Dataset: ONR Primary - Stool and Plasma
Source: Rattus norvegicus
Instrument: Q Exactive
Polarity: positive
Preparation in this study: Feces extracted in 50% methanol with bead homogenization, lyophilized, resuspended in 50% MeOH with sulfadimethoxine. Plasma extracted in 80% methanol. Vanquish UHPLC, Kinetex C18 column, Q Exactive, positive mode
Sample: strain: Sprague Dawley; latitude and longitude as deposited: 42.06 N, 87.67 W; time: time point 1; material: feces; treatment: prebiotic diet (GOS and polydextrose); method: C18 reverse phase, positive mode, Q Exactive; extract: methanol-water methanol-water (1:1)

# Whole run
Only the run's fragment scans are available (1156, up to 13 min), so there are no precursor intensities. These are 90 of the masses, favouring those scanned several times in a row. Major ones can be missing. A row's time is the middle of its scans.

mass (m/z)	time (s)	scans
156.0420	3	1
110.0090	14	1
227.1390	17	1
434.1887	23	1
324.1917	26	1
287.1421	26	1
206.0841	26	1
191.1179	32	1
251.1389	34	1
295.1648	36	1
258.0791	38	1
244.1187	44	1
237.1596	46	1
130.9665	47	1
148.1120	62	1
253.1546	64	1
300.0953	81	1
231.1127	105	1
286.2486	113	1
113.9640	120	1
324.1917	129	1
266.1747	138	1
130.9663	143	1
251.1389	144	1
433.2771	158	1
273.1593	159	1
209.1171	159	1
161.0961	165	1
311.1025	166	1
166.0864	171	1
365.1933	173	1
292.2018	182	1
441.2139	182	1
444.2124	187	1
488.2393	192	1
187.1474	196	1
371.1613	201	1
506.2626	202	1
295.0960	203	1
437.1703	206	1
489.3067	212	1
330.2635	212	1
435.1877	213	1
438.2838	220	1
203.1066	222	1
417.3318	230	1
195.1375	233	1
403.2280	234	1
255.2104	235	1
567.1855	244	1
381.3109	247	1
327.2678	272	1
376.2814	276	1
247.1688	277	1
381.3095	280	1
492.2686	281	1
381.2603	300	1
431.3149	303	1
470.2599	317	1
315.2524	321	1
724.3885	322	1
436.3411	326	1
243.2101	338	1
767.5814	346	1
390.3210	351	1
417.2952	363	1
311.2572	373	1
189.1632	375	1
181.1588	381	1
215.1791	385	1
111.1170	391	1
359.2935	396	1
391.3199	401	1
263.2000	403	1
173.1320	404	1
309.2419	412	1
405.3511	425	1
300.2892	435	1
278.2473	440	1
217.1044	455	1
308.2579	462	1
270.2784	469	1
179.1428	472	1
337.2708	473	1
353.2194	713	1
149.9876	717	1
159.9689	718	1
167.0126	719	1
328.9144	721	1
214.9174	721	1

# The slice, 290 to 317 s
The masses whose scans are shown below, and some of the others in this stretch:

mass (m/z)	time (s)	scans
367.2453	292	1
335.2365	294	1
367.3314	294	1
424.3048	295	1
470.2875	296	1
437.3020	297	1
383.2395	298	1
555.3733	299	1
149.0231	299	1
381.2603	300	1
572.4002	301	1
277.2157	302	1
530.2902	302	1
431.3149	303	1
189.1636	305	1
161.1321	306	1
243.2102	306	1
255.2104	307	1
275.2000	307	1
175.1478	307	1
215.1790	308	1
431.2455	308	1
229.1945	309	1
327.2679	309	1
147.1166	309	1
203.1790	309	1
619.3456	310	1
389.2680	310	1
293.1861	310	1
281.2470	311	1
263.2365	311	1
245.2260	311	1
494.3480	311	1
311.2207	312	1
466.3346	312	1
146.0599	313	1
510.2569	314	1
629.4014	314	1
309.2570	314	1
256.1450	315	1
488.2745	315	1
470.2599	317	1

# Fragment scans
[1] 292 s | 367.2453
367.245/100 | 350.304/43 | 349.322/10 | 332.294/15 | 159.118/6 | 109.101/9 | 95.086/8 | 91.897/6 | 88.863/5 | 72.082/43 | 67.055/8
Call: By mass alone: 159.118 C12H15+, 109.101 C8H13+, 95.086 C7H11+, 72.082 C4H10N+. Formula: undetermined. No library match.

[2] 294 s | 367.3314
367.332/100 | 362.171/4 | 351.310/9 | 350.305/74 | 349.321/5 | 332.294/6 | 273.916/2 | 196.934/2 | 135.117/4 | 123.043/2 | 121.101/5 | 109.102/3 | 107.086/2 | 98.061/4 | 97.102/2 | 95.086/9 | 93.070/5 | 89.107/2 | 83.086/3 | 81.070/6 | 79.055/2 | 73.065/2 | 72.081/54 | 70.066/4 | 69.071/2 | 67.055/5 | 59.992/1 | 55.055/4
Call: Tentatively the lipid FA 18:2;O amide of putrescine (C22H42N2O2, [M+H]+).
Assigned peaks:
367.332 C22H43N2O2+ precursor
350.305 C22H40NO2+
349.321 C22H41N2O+
332.294 C22H38NO+
135.117 C10H15+
121.101 C9H13+
109.102 C8H13+
98.061 C5H8NO+
95.086 C7H11+
93.070 C7H9+
83.086 C6H11+
81.070 C6H9+
72.081 C4H10N+
70.066 C4H8N+
67.055 C5H7+
55.055 C4H7+

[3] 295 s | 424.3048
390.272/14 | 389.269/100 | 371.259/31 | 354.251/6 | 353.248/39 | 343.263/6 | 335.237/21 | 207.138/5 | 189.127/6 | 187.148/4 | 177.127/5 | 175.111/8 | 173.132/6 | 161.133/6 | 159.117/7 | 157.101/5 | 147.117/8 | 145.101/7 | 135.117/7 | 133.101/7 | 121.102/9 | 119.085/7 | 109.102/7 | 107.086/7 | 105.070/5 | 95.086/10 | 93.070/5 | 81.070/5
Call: Likely CC(CCC(=O)O)C1CCC2C3C(=O)C(O)C4CC(O)CCC4(C)C3CCC12C or a close isomer (C24H38O5, [M+NH4]+). Likely class: Steroids and steroid derivatives.
Candidates for C24H38O5 [M+NH4]+, with the chance of each:
CC(CCC(=O)O)C1CCC2C3C(=O)C(O)C4CC(O)CCC4(C)C3CCC12C, p=0.14
other, p=0.86
Assigned peaks:
389.269 C24H37O4+
371.259 C24H35O3+
353.248 C24H33O2+
343.263 C23H35O2+
335.237 C24H31O+
207.138 C13H19O2+
189.127 C13H17O+
187.148 C14H19+
177.127 C12H17O+
175.111 C12H15O+
173.132 C13H17+
161.133 C12H17+
159.117 C12H15+
157.101 C12H13+
147.117 C11H15+
145.101 C11H13+
135.117 C10H15+
133.101 C10H13+
121.102 C9H13+
119.085 C9H11+
109.102 C8H13+
107.086 C8H11+
105.070 C8H9+
95.086 C7H11+
93.070 C7H9+
81.070 C6H9+

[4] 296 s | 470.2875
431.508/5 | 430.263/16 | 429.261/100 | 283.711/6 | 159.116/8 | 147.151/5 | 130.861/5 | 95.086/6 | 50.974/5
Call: Best ion formula, uncertain: C26H41NNaO5+. Another ion of the same compound would help confirm this.
Assigned peaks:
429.261 C24H38NaO5+
159.116 C12H15+
95.086 C7H11+

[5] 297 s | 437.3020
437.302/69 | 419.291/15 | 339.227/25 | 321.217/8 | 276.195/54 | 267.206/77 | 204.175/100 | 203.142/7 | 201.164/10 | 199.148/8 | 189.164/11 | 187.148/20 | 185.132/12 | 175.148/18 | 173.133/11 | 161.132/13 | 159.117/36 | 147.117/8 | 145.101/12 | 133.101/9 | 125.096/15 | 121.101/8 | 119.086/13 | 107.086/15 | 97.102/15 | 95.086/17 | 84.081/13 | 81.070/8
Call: Best ion formula, uncertain: C24H41N2O5+.
Assigned peaks:
437.302 C24H41N2O5+ precursor
419.291 C24H39N2O4+
339.227 C18H31N2O4+
321.217 C18H29N2O3+
276.195 C17H26NO2+
267.206 C15H27N2O2+
204.175 C14H22N+
201.164 C15H21+
199.148 C15H19+
189.164 C14H21+
187.148 C14H19+
185.132 C14H17+
175.148 C13H19+
173.133 C13H17+
161.132 C12H17+
159.117 C12H15+
147.117 C11H15+
145.101 C11H13+
133.101 C10H13+
125.096 C8H13O+
121.101 C9H13+
119.086 C9H11+
107.086 C8H11+
97.102 C7H13+
95.086 C7H11+
84.081 C5H10N+
81.070 C6H9+

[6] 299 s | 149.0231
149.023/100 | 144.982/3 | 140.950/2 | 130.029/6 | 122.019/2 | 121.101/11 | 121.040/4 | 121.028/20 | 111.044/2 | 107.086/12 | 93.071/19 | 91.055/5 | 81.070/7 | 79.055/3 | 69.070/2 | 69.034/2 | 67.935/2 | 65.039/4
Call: Ion formula C8H5O3+; adduct and structure open.

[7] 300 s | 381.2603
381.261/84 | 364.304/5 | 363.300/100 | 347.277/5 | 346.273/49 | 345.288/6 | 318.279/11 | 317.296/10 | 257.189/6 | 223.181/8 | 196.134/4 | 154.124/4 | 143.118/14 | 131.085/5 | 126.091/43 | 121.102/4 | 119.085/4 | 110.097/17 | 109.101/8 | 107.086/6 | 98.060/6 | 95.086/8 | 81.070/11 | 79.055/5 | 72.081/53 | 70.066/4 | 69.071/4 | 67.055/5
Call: By mass alone: 143.118 C7H15N2O+, 126.091 C7H12NO+, 110.097 C7H12N+, 109.101 C8H13+, 107.086 C8H11+, 98.060 C5H8NO+, 95.086 C7H11+, 81.070 C6H9+, 72.081 C4H10N+. Formula: undetermined. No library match.

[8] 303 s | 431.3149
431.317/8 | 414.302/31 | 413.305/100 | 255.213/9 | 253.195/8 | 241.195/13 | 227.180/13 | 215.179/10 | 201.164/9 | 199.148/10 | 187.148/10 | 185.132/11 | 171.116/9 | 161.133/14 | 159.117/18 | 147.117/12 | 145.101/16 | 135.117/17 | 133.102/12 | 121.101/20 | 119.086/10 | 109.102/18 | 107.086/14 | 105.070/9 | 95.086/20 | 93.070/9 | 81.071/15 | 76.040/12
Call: Likely formula C27H46O6 ([M+H-2H2O]+, ion C27H43O4+). Likely class: Steroids and steroid derivatives.
Candidates, with the chance of each:
CC(CCCC(C)(O)C(=O)O)C1CCC2C3C(O)CC4CC(O)CCC4(C)C3CC(O)C12C as [M+H-2H2O]+, p=0.12
CC(=CCCC(C)C1CCC2C3C(O)CC4CC(O)CCC4(C)C3CC(O)C12C)C(=O)O as [M+H-H2O]+, p=0.04
CC(CCC(O)C(C)C(=O)O)C1CCC2C3C(O)CC4CC(O)CCC4(C)C3CC(O)C12C as [M+H-2H2O]+, p=0.03
other, p=0.81
Assigned peaks:
431.317 C27H43O4+ precursor
413.305 C27H41O3+
253.195 C19H25+
241.195 C18H25+
227.180 C17H23+
215.179 C16H23+
201.164 C15H21+
199.148 C15H19+
187.148 C14H19+
185.132 C14H17+
171.116 C13H15+
161.133 C12H17+
159.117 C12H15+
147.117 C11H15+
145.101 C11H13+
135.117 C10H15+
133.102 C10H13+
121.101 C9H13+
119.086 C9H11+
109.102 C8H13+
107.086 C8H11+
105.070 C8H9+
95.086 C7H11+
93.070 C7H9+
81.071 C6H9+

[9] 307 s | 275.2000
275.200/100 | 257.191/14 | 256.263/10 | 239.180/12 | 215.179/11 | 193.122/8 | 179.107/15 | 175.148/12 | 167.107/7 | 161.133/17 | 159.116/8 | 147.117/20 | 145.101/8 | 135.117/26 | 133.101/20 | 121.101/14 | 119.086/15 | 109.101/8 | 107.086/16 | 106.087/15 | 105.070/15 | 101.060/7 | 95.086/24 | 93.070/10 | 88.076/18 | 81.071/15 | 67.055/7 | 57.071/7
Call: Mass differences fit H2O to 257.191, 2 H2O to 239.180, C2H4O2 to 215.179. By mass alone: 161.133 C12H17+, 159.116 C12H15+, 147.117 C11H15+, 145.101 C11H13+, 135.117 C10H15+, 133.101 C10H13+, 121.101 C9H13+, 119.086 C9H11+, 109.101 C8H13+, 107.086 C8H11+, 105.070 C8H9+, 101.060 C5H9O2+, 95.086 C7H11+, 93.070 C7H9+, 81.071 C6H9+, 67.055 C5H7+, 57.071 C4H9+. Formula: undetermined. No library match.

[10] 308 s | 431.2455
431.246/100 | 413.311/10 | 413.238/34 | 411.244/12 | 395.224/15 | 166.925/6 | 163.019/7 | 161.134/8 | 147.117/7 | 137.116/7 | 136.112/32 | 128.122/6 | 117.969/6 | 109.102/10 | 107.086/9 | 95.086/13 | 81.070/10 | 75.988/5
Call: Mass differences fit 2 H2O to 395.224. Formula candidates: C25H36ClN2O2+ 0.73. Top candidate: [M+H]+ of C25H35ClN2O2. Under C25H36ClN2O2+: fragments: 413.238 C25H34ClN2O+, 395.224 C25H32ClN2+, 161.134 C12H17+, 147.117 C11H15+, 136.112 C9H14N+, 117.969 C3HClNO2+, 109.102 C8H13+, 107.086 C8H11+, 95.086 C7H11+, 81.070 C6H9+. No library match.

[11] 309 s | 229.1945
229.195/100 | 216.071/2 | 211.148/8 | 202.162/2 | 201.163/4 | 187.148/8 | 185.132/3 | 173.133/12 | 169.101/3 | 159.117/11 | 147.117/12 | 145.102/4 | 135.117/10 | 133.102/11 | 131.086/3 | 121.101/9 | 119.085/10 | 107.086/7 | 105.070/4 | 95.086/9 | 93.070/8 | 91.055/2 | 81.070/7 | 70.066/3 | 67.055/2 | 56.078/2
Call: Mass differences fit C2H4 to 201.163, C3H6 to 187.148, C4H8 to 173.133. By mass alone: 173.133 C13H17+, 159.117 C12H15+, 147.117 C11H15+, 145.102 C11H13+, 135.117 C10H15+, 133.102 C10H13+, 131.086 C10H11+, 121.101 C9H13+, 119.085 C9H11+, 107.086 C8H11+, 105.070 C8H9+, 95.086 C7H11+, 93.070 C7H9+, 91.055 C7H7+, 81.070 C6H9+. Commonly read as 91.055 (benzyl or tropylium), though other structures fit. Formula: undetermined. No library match.

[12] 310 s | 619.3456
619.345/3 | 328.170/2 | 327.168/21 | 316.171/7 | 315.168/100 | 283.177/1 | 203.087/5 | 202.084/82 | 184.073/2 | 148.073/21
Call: [M+Na]+ of C33H48N4O6, probably Stercobilinogen, CCC1C(=O)NC(Cc2[nH]c(Cc3[nH]c(CC4NC(=O)C(C)C4CC)c(C)c3CCC(=O)O)c(CCC(=O)O)c2C)C1C.
Candidates for C33H48N4O6 [M+Na]+, with the chance of each:
Stercobilinogen, CCC1C(=O)NC(Cc2[nH]c(Cc3[nH]c(CC4NC(=O)C(C)C4CC)c(C)c3CCC(=O)O)c(CCC(=O)O)c2C)C1C, p=0.77
other, p=0.23
Assigned peaks:
619.345 C33H48N4NaO6+ precursor
202.084 C10H13NNaO2+
148.073 C7H11NNaO+

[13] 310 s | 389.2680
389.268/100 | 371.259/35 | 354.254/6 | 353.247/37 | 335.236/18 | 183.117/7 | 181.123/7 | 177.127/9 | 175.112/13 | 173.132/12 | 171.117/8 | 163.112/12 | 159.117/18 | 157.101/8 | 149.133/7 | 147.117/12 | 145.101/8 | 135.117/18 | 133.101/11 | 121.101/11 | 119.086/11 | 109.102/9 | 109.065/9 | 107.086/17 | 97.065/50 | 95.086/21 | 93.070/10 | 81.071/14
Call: Likely 7alpha-hydroxy-3-oxochol-4-en-24-oate, CC(CCC(=O)O)C1CCC2C3C(O)CC4=CC(=O)CCC4(C)C3CCC12C or a close isomer (C24H36O4, [M+H]+). Likely class: Steroids and steroid derivatives.
Candidates for C24H36O4 [M+H]+, with the chance of each:
7alpha-hydroxy-3-oxochol-4-en-24-oate, CC(CCC(=O)O)C1CCC2C3C(O)CC4=CC(=O)CCC4(C)C3CCC12C, p=0.43
6beta-Hydroxy-3-oxochol-4-en-24-oic Acid, CC(CCC(=O)O)C1CCC2C3CC(O)C4=CC(=O)CCC4(C)C3CCC12C, p=0.05
CC(CCC(=O)O)C1CCC2C3CCC4=CC(=O)CCC4(C)C3(O)CCC12C, p=0.04
other, p=0.48
Assigned peaks:
389.268 C24H37O4+ precursor
371.259 C24H35O3+
183.117 C14H15+
181.123 C11H17O2+
177.127 C12H17O+
175.112 C12H15O+
173.132 C13H17+
171.117 C13H15+
163.112 C11H15O+
159.117 C12H15+
157.101 C12H13+
149.133 C11H17+
147.117 C11H15+
145.101 C11H13+
135.117 C10H15+
133.101 C10H13+
121.101 C9H13+
119.086 C9H11+
109.102 C8H13+
109.065 C7H9O+
107.086 C8H11+
97.065 C6H9O+
95.086 C7H11+
93.070 C7H9+
81.071 C6H9+

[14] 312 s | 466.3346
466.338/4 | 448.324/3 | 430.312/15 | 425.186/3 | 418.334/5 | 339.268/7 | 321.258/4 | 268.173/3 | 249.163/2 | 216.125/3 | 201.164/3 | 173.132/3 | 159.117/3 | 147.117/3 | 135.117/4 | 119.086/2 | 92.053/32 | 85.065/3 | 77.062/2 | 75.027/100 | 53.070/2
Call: [M+H]+ of C27H47NO3S; a weak lead is CSCCNC(=O)CCC(C)C1CCC2C3CCC4CC(O)CCC4(C)C3CC(O)C12C or something close to it. Likely class: Steroids and steroid derivatives.
Candidates for C27H47NO3S [M+H]+, with the chance of each:
CSCCNC(=O)CCC(C)C1CCC2C3CCC4CC(O)CCC4(C)C3CC(O)C12C, p=0.31
CSCCNC(=O)CCC(C)C1CCC2C3C(O)CC4CC(O)CCC4(C)C3CCC12C, p=0.19
other, p=0.50
Assigned peaks:
466.338 C27H48NO3S+ precursor
418.334 C26H44NO3+
339.268 C24H35O+
321.258 C24H33+
92.053 C3H10NS+
75.027 C3H7S+

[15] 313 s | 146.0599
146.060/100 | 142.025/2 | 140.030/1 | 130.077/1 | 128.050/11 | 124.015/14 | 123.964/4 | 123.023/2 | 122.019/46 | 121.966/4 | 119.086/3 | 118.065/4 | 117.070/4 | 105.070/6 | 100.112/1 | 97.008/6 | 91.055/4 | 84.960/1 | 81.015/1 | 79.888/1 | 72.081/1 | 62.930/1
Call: Ion formula C9H8NO+; adduct and structure open.

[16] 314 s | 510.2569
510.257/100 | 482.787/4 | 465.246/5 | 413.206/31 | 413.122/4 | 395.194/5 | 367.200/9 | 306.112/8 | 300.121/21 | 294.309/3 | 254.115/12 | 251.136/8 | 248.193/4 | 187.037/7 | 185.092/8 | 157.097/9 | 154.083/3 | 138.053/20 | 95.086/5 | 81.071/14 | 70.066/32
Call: Likely formula C26H37N3O6 ([M+Na]+, ion C26H37N3NaO6+).
Assigned peaks:
510.257 C26H37N3NaO6+ precursor
413.206 C21H30N2NaO5+
395.194 C21H28N2NaO4+
367.200 C20H28N2NaO3+
306.112 C17H17NNaO3+
300.121 C15H19NNaO4+
254.115 C14H17NNaO2+
187.037 C9H8NaO3+
185.092 C8H13N2O3+
157.097 C7H13N2O2+
154.083 C3H12N3O4+
138.053 C5H9NNaO2+
95.086 C7H11+
81.071 C6H9+
70.066 C4H8N+

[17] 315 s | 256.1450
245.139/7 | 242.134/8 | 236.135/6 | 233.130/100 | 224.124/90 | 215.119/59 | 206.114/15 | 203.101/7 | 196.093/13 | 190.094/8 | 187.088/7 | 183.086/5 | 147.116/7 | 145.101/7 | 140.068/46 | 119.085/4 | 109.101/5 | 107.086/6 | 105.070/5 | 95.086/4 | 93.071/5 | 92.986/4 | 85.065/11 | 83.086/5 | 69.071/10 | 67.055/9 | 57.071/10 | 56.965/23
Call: By mass alone: 147.116 C11H15+, 145.101 C11H13+, 109.101 C8H13+, 107.086 C8H11+, 85.065 C5H9O+, 69.071 C5H9+, 67.055 C5H7+. Formula: undetermined. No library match.

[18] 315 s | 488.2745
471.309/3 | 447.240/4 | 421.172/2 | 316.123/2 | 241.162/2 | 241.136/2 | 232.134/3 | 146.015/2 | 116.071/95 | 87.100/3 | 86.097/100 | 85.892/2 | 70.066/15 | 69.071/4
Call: Comes out with scan 16, and the two masses fit one molecule, C26H37N3O6, as [M+Na]+ there and [M+H]+ here. The ion is then C26H38N3O6+.
Candidates for C26H37N3O6 [M+H]+, with the chance of each:
CCC(C)C(NC(=O)C(=O)Cc1ccccc1)C(=O)NC(C(=O)N1CCCC1C(=O)O)C(C)CC (in silico), p=0.09
CCC(C)C(NC(=O)C(CC(C)C)NC(=O)C(=O)Cc1ccccc1)C(=O)N1CCCC1C(=O)O (in silico), p=0.03
other, p=0.88
Assigned peaks:
116.071 C5H10NO2+
86.097 C5H12N+
70.066 C4H8N+
69.071 C5H9+

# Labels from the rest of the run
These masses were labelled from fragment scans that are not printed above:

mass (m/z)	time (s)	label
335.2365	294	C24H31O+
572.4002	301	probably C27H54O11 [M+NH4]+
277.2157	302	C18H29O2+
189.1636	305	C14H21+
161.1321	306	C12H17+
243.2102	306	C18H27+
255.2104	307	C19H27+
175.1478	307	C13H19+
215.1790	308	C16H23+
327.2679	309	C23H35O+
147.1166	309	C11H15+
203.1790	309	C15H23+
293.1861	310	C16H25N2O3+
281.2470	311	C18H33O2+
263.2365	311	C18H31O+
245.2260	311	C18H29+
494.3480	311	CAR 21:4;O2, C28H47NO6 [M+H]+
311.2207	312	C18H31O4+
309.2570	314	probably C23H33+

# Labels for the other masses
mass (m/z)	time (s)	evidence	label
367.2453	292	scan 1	unlabelled
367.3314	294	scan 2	tentatively FA 18:2;O amide of putrescine, C22H42N2O2 [M+H]+
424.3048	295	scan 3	likely CC(CCC(=O)O)C1CCC2C3C(=O)C(O)C4CC(O)CCC4(C)C3CCC12C or an isomer, C24H38O5 [M+NH4]+
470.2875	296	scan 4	tentatively C26H41NNaO5+
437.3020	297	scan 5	tentatively C24H41N2O5+
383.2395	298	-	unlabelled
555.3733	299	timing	probably [M+H]+ of the molecule that gives 572.4002 (C27H54O11)
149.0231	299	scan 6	probably C8H5O3+
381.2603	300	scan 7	unlabelled
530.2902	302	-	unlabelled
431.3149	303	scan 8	probably C27H46O6 [M+H-2H2O]+
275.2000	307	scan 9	unlabelled
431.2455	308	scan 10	unlabelled
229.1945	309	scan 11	unlabelled
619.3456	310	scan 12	likely Stercobilinogen, C33H48N4O6 [M+Na]+
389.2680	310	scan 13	likely 7alpha-hydroxy-3-oxochol-4-en-24-oate or an isomer, C24H36O4 [M+H]+
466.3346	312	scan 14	tentatively CSCCNC(=O)CCC(C)C1CCC2C3CCC4CC(O)CCC4(C)C3CC(O)C12C or an isomer, C27H47NO3S [M+H]+
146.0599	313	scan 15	probably C9H8NO+
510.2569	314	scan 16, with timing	probably [M+Na]+ of the molecule that gives 488.2745 (C26H37N3O6)
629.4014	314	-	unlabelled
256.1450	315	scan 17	unlabelled
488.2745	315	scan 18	probably C26H37N3O6 [M+H]+
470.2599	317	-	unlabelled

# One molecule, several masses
- At 301 s, 2 masses probably come from one molecule, C27H54O11: 572.4002 [M+NH4]+ and 555.3733 [M+H]+.
- At 315 s, 2 masses probably come from one molecule, C26H37N3O6: 488.2745 [M+H]+ and 510.2569 [M+Na]+.